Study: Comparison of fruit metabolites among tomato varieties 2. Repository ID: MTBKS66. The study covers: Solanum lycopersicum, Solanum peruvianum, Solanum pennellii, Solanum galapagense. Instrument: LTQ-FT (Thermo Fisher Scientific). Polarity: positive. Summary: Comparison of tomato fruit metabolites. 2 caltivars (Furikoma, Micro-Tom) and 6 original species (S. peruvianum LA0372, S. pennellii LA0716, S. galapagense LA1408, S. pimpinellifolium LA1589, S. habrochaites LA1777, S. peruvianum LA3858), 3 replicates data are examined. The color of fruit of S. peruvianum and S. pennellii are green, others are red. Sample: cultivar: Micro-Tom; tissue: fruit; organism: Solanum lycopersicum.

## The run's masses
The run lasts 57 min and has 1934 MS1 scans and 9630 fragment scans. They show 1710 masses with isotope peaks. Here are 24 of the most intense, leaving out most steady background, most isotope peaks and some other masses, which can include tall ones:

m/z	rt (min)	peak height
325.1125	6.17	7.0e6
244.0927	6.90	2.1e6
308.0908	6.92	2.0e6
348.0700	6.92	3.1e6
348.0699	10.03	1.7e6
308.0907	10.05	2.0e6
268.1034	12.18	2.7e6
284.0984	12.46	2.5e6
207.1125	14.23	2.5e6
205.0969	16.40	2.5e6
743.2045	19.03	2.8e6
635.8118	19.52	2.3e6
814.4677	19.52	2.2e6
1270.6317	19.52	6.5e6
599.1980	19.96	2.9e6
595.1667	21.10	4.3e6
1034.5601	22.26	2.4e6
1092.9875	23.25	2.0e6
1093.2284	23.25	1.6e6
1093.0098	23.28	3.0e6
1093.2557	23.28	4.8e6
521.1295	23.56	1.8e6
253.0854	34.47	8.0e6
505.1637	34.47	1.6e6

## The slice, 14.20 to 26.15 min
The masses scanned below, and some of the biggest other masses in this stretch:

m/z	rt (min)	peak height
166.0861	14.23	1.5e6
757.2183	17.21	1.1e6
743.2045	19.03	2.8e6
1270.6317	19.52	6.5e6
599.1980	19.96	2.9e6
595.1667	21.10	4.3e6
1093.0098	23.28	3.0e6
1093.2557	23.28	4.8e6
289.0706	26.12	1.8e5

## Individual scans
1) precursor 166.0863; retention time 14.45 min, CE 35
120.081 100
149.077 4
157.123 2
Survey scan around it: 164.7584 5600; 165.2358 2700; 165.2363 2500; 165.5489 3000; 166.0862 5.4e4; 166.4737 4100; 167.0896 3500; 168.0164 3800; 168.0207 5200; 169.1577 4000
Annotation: The ion is C9H12NO2+.

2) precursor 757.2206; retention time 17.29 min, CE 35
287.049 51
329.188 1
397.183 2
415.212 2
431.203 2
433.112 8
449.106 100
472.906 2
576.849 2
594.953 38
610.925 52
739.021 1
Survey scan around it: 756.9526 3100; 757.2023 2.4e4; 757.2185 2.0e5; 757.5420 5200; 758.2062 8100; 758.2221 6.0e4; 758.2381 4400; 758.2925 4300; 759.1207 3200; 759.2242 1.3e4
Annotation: The ion is C33H41O20+.

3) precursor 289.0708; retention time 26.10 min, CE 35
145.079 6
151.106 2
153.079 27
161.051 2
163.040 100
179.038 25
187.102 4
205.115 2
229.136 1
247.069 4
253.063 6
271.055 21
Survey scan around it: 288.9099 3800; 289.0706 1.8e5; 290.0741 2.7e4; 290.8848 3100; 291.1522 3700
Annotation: The ion is C15H13O6+.

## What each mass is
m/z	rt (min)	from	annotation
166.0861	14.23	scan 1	C9H12NO2+
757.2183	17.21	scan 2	C33H41O20+
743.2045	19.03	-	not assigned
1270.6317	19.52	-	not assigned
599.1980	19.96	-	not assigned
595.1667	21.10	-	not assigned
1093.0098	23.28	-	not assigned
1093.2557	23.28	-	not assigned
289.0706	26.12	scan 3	C15H13O6+